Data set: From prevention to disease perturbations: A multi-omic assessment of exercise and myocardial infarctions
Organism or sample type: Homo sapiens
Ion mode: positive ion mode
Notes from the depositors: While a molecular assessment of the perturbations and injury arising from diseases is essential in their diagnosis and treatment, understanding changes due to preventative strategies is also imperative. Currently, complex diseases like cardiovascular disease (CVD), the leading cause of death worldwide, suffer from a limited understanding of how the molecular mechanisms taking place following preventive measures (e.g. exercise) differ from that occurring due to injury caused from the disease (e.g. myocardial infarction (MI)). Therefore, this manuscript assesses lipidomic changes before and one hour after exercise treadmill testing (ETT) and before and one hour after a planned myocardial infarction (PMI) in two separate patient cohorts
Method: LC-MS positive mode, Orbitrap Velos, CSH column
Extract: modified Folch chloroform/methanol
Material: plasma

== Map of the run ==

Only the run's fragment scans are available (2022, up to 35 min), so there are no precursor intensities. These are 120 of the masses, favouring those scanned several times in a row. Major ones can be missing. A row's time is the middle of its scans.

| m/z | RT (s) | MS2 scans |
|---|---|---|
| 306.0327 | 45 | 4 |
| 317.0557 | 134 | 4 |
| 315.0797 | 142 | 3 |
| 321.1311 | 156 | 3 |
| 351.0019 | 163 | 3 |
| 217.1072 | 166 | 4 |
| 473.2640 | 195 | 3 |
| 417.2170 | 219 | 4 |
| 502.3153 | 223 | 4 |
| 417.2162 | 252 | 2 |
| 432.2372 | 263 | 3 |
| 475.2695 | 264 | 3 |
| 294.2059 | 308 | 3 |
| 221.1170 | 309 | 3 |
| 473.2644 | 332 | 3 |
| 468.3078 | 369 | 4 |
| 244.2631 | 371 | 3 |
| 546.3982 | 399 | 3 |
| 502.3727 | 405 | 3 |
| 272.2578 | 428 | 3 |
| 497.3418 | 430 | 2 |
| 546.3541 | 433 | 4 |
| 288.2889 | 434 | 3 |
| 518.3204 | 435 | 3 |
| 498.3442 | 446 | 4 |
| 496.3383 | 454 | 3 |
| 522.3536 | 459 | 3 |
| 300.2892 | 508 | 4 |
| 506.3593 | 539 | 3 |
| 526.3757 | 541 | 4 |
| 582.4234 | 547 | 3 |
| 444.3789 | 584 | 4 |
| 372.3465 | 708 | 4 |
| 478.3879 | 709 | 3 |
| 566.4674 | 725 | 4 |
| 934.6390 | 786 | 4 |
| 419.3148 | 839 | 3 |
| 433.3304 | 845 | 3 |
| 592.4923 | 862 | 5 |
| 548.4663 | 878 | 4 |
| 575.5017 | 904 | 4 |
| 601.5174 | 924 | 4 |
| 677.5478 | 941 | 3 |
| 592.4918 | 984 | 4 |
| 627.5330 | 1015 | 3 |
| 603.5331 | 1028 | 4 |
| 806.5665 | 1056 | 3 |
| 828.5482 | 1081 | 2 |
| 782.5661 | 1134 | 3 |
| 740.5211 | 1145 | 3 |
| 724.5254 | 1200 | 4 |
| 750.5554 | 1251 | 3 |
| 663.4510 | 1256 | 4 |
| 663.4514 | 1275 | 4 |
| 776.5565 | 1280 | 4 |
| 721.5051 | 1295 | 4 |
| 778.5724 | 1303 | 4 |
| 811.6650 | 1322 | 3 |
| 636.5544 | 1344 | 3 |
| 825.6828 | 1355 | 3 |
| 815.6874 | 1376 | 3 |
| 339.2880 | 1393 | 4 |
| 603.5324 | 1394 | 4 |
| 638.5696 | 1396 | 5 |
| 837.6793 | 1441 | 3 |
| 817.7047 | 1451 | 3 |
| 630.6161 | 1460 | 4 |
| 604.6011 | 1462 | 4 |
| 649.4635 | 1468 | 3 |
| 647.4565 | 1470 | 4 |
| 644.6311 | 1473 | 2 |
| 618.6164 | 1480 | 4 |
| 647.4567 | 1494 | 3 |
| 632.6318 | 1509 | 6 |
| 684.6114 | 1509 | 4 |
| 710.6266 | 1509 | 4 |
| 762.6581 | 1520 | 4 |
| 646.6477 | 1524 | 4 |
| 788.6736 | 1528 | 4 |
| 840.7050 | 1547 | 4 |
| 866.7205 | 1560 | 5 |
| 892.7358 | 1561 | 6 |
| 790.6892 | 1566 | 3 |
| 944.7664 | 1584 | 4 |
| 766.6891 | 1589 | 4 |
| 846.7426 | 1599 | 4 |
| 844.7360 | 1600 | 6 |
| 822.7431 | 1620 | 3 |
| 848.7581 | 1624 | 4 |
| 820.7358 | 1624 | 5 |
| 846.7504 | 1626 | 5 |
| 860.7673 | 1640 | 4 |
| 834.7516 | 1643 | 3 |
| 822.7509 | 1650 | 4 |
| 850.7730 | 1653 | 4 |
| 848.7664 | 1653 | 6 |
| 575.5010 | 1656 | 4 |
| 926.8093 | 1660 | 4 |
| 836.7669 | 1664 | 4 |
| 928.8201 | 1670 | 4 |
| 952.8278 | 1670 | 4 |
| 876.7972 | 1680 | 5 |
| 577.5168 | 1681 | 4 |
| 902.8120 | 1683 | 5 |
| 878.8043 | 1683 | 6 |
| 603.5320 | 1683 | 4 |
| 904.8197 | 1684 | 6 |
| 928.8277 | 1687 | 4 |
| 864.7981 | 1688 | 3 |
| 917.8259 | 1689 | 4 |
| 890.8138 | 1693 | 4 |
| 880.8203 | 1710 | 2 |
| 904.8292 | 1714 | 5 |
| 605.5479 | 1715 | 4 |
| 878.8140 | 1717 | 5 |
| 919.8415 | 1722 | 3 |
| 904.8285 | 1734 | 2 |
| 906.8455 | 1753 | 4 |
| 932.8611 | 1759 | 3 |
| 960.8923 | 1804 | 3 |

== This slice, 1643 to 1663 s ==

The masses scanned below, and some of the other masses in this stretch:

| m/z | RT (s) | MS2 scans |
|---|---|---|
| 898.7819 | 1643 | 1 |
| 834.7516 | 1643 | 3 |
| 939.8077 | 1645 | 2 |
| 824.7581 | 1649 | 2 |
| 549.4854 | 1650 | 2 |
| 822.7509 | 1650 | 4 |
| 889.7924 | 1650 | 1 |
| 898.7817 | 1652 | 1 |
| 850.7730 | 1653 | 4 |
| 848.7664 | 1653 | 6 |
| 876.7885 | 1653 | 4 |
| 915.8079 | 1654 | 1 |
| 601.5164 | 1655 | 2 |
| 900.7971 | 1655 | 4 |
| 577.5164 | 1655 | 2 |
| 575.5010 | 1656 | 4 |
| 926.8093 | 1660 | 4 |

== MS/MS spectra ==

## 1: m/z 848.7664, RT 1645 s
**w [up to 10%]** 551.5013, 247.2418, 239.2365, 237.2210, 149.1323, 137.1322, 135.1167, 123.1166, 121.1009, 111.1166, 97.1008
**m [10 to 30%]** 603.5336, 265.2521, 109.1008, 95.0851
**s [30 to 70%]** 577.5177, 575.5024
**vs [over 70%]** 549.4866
Level 3: TG 50:2 | C53H98O6 | [M+NH4]+.
Peak formulas, by exact mass:
  m/z 603.5336 C39H71O4+
  m/z 577.5177 C37H69O4+
  m/z 575.5024 C37H67O4+
  m/z 551.5013 C35H67O4+
  m/z 549.4866 C35H65O4+
  m/z 265.2521 C18H33O+
  m/z 239.2365 C16H31O+
  m/z 237.2210 C16H29O+
  m/z 135.1167 C10H15+
  m/z 123.1166 C9H15+
  m/z 121.1009 C9H13+
  m/z 109.1008 C8H13+
  m/z 97.1008 C7H13+
  m/z 95.0851 C7H11+

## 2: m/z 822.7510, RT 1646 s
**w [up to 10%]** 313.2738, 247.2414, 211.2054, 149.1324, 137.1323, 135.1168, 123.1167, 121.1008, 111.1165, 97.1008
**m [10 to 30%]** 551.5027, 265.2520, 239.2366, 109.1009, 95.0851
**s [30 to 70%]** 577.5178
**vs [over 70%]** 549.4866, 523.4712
Level 3: TG 48:1 | C51H96O6 | [M+NH4]+.
Peak formulas, by exact mass:
  m/z 577.5178 C37H69O4+
  m/z 551.5027 C35H67O4+
  m/z 549.4866 C35H65O4+
  m/z 523.4712 C33H63O4+
  m/z 265.2520 C18H33O+
  m/z 239.2366 C16H31O+
  m/z 211.2054 C14H27O+
  m/z 137.1323 C10H17+
  m/z 123.1167 C9H15+
  m/z 121.1008 C9H13+
  m/z 111.1165 C8H15+
  m/z 109.1009 C8H13+
  m/z 97.1008 C7H13+
  m/z 95.0851 C7H11+

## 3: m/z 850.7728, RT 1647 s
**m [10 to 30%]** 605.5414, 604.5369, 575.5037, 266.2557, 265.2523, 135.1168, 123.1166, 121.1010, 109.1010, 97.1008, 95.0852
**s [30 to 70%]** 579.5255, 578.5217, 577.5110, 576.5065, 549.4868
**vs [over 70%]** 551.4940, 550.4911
Ion formula C53H102NO6+; adduct and structure open. What was isolated is the M+2 isotope of that ion.

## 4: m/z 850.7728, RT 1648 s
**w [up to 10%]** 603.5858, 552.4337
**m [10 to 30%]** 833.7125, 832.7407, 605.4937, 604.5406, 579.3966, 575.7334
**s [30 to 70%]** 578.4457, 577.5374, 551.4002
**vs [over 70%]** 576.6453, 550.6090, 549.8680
Ion formula probably C53H102NO6+. What was isolated is the M+2 isotope of that ion.

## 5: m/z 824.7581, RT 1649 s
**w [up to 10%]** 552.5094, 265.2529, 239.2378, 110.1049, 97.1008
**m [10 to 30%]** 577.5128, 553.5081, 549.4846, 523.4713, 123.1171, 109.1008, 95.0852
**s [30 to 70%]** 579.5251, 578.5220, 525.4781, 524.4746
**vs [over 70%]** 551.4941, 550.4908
Ion formula probably C51H100NO6+. What was isolated is the M+2 isotope of that ion.

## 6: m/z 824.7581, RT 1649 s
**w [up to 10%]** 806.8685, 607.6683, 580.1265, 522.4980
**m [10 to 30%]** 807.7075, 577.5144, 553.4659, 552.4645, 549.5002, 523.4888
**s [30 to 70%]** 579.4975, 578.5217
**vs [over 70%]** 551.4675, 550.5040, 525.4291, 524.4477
Ion formula probably C51H100NO6+. What was isolated is the M+2 isotope of that ion.

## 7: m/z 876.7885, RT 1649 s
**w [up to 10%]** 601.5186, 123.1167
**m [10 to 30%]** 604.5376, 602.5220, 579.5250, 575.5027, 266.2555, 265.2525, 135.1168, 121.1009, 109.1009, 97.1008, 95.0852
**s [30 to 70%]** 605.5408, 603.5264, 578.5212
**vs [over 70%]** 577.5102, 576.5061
Ion formula C55H104NO6+; adduct and structure open. What was isolated is the M+2 isotope of that ion.

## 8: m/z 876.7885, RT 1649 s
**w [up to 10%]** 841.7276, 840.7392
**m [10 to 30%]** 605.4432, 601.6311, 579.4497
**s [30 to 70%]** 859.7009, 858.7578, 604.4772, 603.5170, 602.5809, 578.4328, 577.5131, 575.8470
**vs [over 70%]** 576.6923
Ion formula probably C55H104NO6+. What was isolated is the M+2 isotope of that ion.

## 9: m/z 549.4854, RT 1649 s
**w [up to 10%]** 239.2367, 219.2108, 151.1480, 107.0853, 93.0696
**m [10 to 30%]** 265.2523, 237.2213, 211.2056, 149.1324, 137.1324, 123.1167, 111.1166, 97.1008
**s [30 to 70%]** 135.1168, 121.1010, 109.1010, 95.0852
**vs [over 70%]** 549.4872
Ion formula C35H65O4+; adduct and structure open. Likely class: Glycerolipids.
Peak formulas, by exact mass:
  m/z 549.4872 C35H65O4+ precursor
  m/z 265.2523 C18H33O+
  m/z 239.2367 C16H31O+
  m/z 237.2213 C16H29O+
  m/z 219.2108 C16H27+
  m/z 211.2056 C14H27O+
  m/z 151.1480 C11H19+
  m/z 149.1324 C11H17+
  m/z 137.1324 C10H17+
  m/z 135.1168 C10H15+
  m/z 123.1167 C9H15+
  m/z 121.1010 C9H13+
  m/z 111.1166 C8H15+
  m/z 109.1010 C8H13+
  m/z 107.0853 C8H11+
  m/z 97.1008 C7H13+
  m/z 95.0852 C7H11+
  m/z 93.0696 C7H9+

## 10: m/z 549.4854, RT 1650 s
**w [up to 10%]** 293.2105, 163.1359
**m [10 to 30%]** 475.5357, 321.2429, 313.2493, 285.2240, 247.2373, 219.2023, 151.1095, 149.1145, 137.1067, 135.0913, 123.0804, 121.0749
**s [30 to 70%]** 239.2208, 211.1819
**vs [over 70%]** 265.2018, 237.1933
Ion formula C35H65O4+; adduct and structure open. This scan alone may not settle the call. Much of the strong signal is not assigned to this ion.

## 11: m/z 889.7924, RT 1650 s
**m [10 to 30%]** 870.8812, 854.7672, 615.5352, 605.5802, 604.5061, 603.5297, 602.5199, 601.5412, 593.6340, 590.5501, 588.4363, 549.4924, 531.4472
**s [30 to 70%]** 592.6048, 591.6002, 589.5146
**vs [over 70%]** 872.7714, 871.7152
Ion formula probably C55H105N2O6+. This ion alone may not settle the call.
Peak formulas, by exact mass:
  m/z 872.7714 C55H102NO6+ loss of NH3
  m/z 615.5352 C40H71O4+
  m/z 604.5061 C38H68O5+•
  m/z 603.5297 C34H71N2O6+
  m/z 601.5412 C36H73O6+
  m/z 593.6340 C39H81N2O+
  m/z 590.5501 C38H72NO3+
  m/z 589.5146 C33H69N2O6+

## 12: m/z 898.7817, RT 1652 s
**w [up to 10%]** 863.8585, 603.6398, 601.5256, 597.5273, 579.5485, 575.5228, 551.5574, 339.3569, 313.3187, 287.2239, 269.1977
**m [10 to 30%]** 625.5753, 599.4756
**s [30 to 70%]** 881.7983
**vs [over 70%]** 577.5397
Ion formula probably C57H104NO6+. This scan alone may not settle the call.
Peak formulas, by exact mass:
  m/z 625.5753 C39H77O5+
  m/z 579.5485 C41H71O+

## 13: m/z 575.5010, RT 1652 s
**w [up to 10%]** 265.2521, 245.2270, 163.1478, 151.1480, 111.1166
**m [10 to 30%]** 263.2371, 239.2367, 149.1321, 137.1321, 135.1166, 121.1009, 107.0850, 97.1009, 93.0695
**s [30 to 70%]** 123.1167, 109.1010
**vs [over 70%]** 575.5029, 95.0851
Ion formula C37H67O4+; adduct and structure open. Likely class: Glycerolipids.
Peak formulas, by exact mass:
  m/z 575.5029 C37H67O4+ precursor
  m/z 265.2521 C18H33O+
  m/z 263.2371 C18H31O+
  m/z 245.2270 C18H29+
  m/z 239.2367 C16H31O+
  m/z 163.1478 C12H19+
  m/z 151.1480 C11H19+
  m/z 149.1321 C11H17+
  m/z 137.1321 C10H17+
  m/z 135.1166 C10H15+
  m/z 123.1167 C9H15+
  m/z 121.1009 C9H13+
  m/z 111.1166 C8H15+
  m/z 109.1010 C8H13+
  m/z 107.0850 C8H11+
  m/z 97.1009 C7H13+
  m/z 95.0851 C7H11+
  m/z 93.0695 C7H9+

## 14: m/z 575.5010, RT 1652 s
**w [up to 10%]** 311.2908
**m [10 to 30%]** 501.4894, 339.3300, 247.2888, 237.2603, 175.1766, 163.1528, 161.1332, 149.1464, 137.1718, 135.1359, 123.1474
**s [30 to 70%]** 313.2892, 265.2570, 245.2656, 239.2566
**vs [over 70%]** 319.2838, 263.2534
Ion formula probably C37H67O4+. Much of the strong signal is not assigned to this ion.

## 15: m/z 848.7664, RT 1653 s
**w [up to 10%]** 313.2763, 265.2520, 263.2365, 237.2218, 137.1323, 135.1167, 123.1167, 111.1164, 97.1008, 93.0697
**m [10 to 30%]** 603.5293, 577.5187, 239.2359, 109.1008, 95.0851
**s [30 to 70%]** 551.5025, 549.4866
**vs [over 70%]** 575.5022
Lipid: TG 50:2 (C53H98O6, [M+NH4]+).
Peak formulas, by exact mass:
  m/z 577.5187 C37H69O4+
  m/z 575.5022 C37H67O4+
  m/z 551.5025 C35H67O4+
  m/z 549.4866 C35H65O4+
  m/z 265.2520 C18H33O+
  m/z 263.2365 C18H31O+
  m/z 239.2359 C16H31O+
  m/z 237.2218 C16H29O+
  m/z 135.1167 C10H15+
  m/z 123.1167 C9H15+
  m/z 109.1008 C8H13+
  m/z 97.1008 C7H13+
  m/z 95.0851 C7H11+

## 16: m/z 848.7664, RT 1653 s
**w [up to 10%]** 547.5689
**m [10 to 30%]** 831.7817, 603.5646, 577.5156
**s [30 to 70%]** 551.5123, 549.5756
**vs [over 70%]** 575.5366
Ion formula probably C53H102NO6+.

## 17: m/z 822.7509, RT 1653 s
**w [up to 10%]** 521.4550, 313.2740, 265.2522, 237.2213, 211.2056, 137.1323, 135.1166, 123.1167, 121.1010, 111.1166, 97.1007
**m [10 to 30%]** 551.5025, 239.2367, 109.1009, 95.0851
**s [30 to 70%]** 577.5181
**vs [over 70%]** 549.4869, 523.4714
triacylglycerol; TG 48:1; C51H96O6; [M+NH4]+.
Peak formulas, by exact mass:
  m/z 577.5181 C37H69O4+
  m/z 551.5025 C35H67O4+
  m/z 549.4869 C35H65O4+
  m/z 523.4714 C33H63O4+
  m/z 521.4550 C33H61O4+
  m/z 265.2522 C18H33O+
  m/z 239.2367 C16H31O+
  m/z 211.2056 C14H27O+
  m/z 137.1323 C10H17+
  m/z 135.1166 C10H15+
  m/z 123.1167 C9H15+
  m/z 121.1010 C9H13+
  m/z 111.1166 C8H15+
  m/z 109.1009 C8H13+
  m/z 97.1007 C7H13+
  m/z 95.0851 C7H11+

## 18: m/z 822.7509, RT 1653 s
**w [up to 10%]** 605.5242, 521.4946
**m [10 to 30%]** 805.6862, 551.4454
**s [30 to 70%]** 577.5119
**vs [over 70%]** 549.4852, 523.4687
Ion formula C51H100NO6+; adduct and structure open. This scan alone may not settle the call.

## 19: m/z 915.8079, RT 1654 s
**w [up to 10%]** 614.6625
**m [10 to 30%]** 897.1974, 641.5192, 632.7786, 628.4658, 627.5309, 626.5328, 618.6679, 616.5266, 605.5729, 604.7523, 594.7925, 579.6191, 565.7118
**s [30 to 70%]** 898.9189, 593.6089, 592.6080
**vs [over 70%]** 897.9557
Ion formula probably C57H107N2O6+. This ion alone may not settle the call.

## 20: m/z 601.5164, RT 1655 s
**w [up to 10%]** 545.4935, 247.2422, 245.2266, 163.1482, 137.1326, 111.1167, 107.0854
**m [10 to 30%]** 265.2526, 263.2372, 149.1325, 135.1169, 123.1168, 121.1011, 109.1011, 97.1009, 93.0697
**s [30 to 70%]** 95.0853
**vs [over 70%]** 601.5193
Ion formula probably C39H69O4+.
Peak formulas, by exact mass:
  m/z 601.5193 C39H69O4+ precursor
  m/z 545.4935 C36H65O3+ loss of C3H4O
  m/z 265.2526 C18H33O+
  m/z 263.2372 C18H31O+
  m/z 247.2422 C18H31+
  m/z 245.2266 C18H29+
  m/z 163.1482 C12H19+
  m/z 149.1325 C11H17+
  m/z 137.1326 C10H17+
  m/z 135.1169 C10H15+
  m/z 123.1168 C9H15+
  m/z 121.1011 C9H13+
  m/z 111.1167 C8H15+
  m/z 109.1011 C8H13+
  m/z 107.0854 C8H11+
  m/z 97.1009 C7H13+
  m/z 95.0853 C7H11+
  m/z 93.0697 C7H9+

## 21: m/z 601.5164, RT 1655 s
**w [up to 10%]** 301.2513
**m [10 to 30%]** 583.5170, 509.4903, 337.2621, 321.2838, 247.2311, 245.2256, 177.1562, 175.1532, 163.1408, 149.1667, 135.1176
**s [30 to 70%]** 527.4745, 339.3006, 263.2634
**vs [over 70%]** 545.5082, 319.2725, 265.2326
Ion formula probably C39H69O4+. Much of the strong signal is not assigned to this ion.

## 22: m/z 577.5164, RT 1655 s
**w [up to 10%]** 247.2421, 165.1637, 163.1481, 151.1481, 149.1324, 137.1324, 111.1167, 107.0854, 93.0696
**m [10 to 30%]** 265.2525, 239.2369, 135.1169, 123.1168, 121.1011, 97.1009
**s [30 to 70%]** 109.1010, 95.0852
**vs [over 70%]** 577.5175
Ion formula C37H69O4+; adduct and structure open. Likely class: Glycerolipids.
Peak formulas, by exact mass:
  m/z 577.5175 C37H69O4+ precursor
  m/z 265.2525 C18H33O+
  m/z 247.2421 C18H31+
  m/z 239.2369 C16H31O+
  m/z 165.1637 C12H21+
  m/z 163.1481 C12H19+
  m/z 151.1481 C11H19+
  m/z 149.1324 C11H17+
  m/z 137.1324 C10H17+
  m/z 135.1169 C10H15+
  m/z 123.1168 C9H15+
  m/z 121.1011 C9H13+
  m/z 111.1167 C8H15+
  m/z 109.1010 C8H13+
  m/z 107.0854 C8H11+
  m/z 97.1009 C7H13+
  m/z 95.0852 C7H11+
  m/z 93.0696 C7H9+

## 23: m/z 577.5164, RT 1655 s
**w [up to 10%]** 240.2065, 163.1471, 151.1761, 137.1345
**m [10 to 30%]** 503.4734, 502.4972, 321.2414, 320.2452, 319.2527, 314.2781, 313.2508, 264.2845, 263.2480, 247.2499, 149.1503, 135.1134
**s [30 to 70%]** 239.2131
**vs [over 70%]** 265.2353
Ion formula C37H69O4+; adduct and structure open. This scan alone may not settle the call. Much of the strong signal is not assigned to this ion.

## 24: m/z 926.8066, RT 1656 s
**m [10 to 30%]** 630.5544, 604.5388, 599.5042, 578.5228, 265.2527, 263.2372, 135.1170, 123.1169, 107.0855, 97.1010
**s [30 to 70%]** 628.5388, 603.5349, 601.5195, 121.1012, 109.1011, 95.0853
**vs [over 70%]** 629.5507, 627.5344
Ion formula probably C59H106NO6+.

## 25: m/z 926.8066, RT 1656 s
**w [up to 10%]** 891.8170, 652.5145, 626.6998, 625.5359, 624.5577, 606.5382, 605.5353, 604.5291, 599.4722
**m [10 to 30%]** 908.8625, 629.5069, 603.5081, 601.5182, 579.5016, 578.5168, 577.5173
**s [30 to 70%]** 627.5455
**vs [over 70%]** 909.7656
Ion formula probably C59H106NO6+. What was isolated is the M+2 isotope of that ion.

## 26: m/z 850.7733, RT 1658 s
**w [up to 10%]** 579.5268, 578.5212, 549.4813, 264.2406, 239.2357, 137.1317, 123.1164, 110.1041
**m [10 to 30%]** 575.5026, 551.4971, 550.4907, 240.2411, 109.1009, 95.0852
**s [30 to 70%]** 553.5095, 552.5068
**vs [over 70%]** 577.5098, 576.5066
Ion formula C53H102NO6+; adduct and structure open. What was isolated is the M+2 isotope of that ion.

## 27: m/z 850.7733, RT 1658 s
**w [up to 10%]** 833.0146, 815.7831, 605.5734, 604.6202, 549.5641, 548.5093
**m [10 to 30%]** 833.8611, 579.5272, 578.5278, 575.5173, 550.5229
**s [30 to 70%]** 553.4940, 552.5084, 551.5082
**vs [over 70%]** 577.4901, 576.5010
Ion formula probably C53H102NO6+. What was isolated is the M+2 isotope of that ion.

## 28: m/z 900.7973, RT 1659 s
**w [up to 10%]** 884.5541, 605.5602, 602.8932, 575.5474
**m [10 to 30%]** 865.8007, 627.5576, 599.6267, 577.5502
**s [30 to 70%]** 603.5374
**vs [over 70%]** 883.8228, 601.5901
Likely formula C57H102O6 ([M+NH4]+, ion C57H106NO6+).

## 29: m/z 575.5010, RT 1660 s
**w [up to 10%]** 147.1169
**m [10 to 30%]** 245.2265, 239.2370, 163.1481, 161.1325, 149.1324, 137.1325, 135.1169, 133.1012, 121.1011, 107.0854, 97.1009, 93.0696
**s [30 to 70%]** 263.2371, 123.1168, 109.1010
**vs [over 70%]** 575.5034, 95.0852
Ion formula C37H67O4+; adduct and structure open.
Peak formulas, by exact mass:
  m/z 575.5034 C37H67O4+ precursor
  m/z 263.2371 C18H31O+
  m/z 245.2265 C18H29+
  m/z 239.2370 C16H31O+
  m/z 163.1481 C12H19+
  m/z 161.1325 C12H17+
  m/z 149.1324 C11H17+
  m/z 147.1169 C11H15+
  m/z 137.1325 C10H17+
  m/z 135.1169 C10H15+
  m/z 133.1012 C10H13+
  m/z 123.1168 C9H15+
  m/z 121.1011 C9H13+
  m/z 109.1010 C8H13+
  m/z 107.0854 C8H11+
  m/z 97.1009 C7H13+
  m/z 95.0852 C7H11+
  m/z 93.0696 C7H9+

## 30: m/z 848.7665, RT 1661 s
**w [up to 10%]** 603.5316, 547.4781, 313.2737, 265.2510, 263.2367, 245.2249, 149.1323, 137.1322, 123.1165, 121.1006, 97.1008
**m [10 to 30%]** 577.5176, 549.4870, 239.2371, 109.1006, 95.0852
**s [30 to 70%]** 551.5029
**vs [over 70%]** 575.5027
triacylglycerol; TG 50:2; C53H98O6; [M+NH4]+.
Peak formulas, by exact mass:
  m/z 603.5316 C39H71O4+
  m/z 577.5176 C37H69O4+
  m/z 575.5027 C37H67O4+
  m/z 551.5029 C35H67O4+
  m/z 549.4870 C35H65O4+
  m/z 313.2737 C19H37O3+
  m/z 263.2367 C18H31O+
  m/z 245.2249 C18H29+
  m/z 239.2371 C16H31O+
  m/z 137.1322 C10H17+
  m/z 123.1165 C9H15+
  m/z 109.1006 C8H13+
  m/z 97.1008 C7H13+
  m/z 95.0852 C7H11+

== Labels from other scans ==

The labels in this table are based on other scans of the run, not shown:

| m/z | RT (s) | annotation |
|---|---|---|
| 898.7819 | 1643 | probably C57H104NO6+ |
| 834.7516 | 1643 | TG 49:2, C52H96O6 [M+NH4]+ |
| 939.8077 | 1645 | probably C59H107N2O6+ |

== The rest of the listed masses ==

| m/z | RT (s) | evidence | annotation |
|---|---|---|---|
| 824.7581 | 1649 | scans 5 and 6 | perhaps an isotope peak of C51H100NO6+ |
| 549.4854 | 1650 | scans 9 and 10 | C35H65O4+ |
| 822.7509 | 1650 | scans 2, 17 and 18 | TG 48:1, C51H96O6 [M+NH4]+ |
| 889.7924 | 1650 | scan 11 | tentatively C55H105N2O6+ |
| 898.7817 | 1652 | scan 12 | tentatively C57H104NO6+ |
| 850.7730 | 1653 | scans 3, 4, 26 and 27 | perhaps an isotope peak of C53H102NO6+ |
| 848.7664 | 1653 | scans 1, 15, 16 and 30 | TG 50:2, C53H98O6 [M+NH4]+ |
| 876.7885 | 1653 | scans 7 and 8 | perhaps an isotope peak of C55H104NO6+ |
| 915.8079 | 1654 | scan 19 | tentatively C57H107N2O6+ |
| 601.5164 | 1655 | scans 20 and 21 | tentatively C39H69O4+ |
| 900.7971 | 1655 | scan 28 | probably C57H102O6 [M+NH4]+ |
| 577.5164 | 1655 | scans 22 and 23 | C37H69O4+ |
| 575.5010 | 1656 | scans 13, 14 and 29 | C37H67O4+ |
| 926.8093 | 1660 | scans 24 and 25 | perhaps an isotope peak of C59H106NO6+ |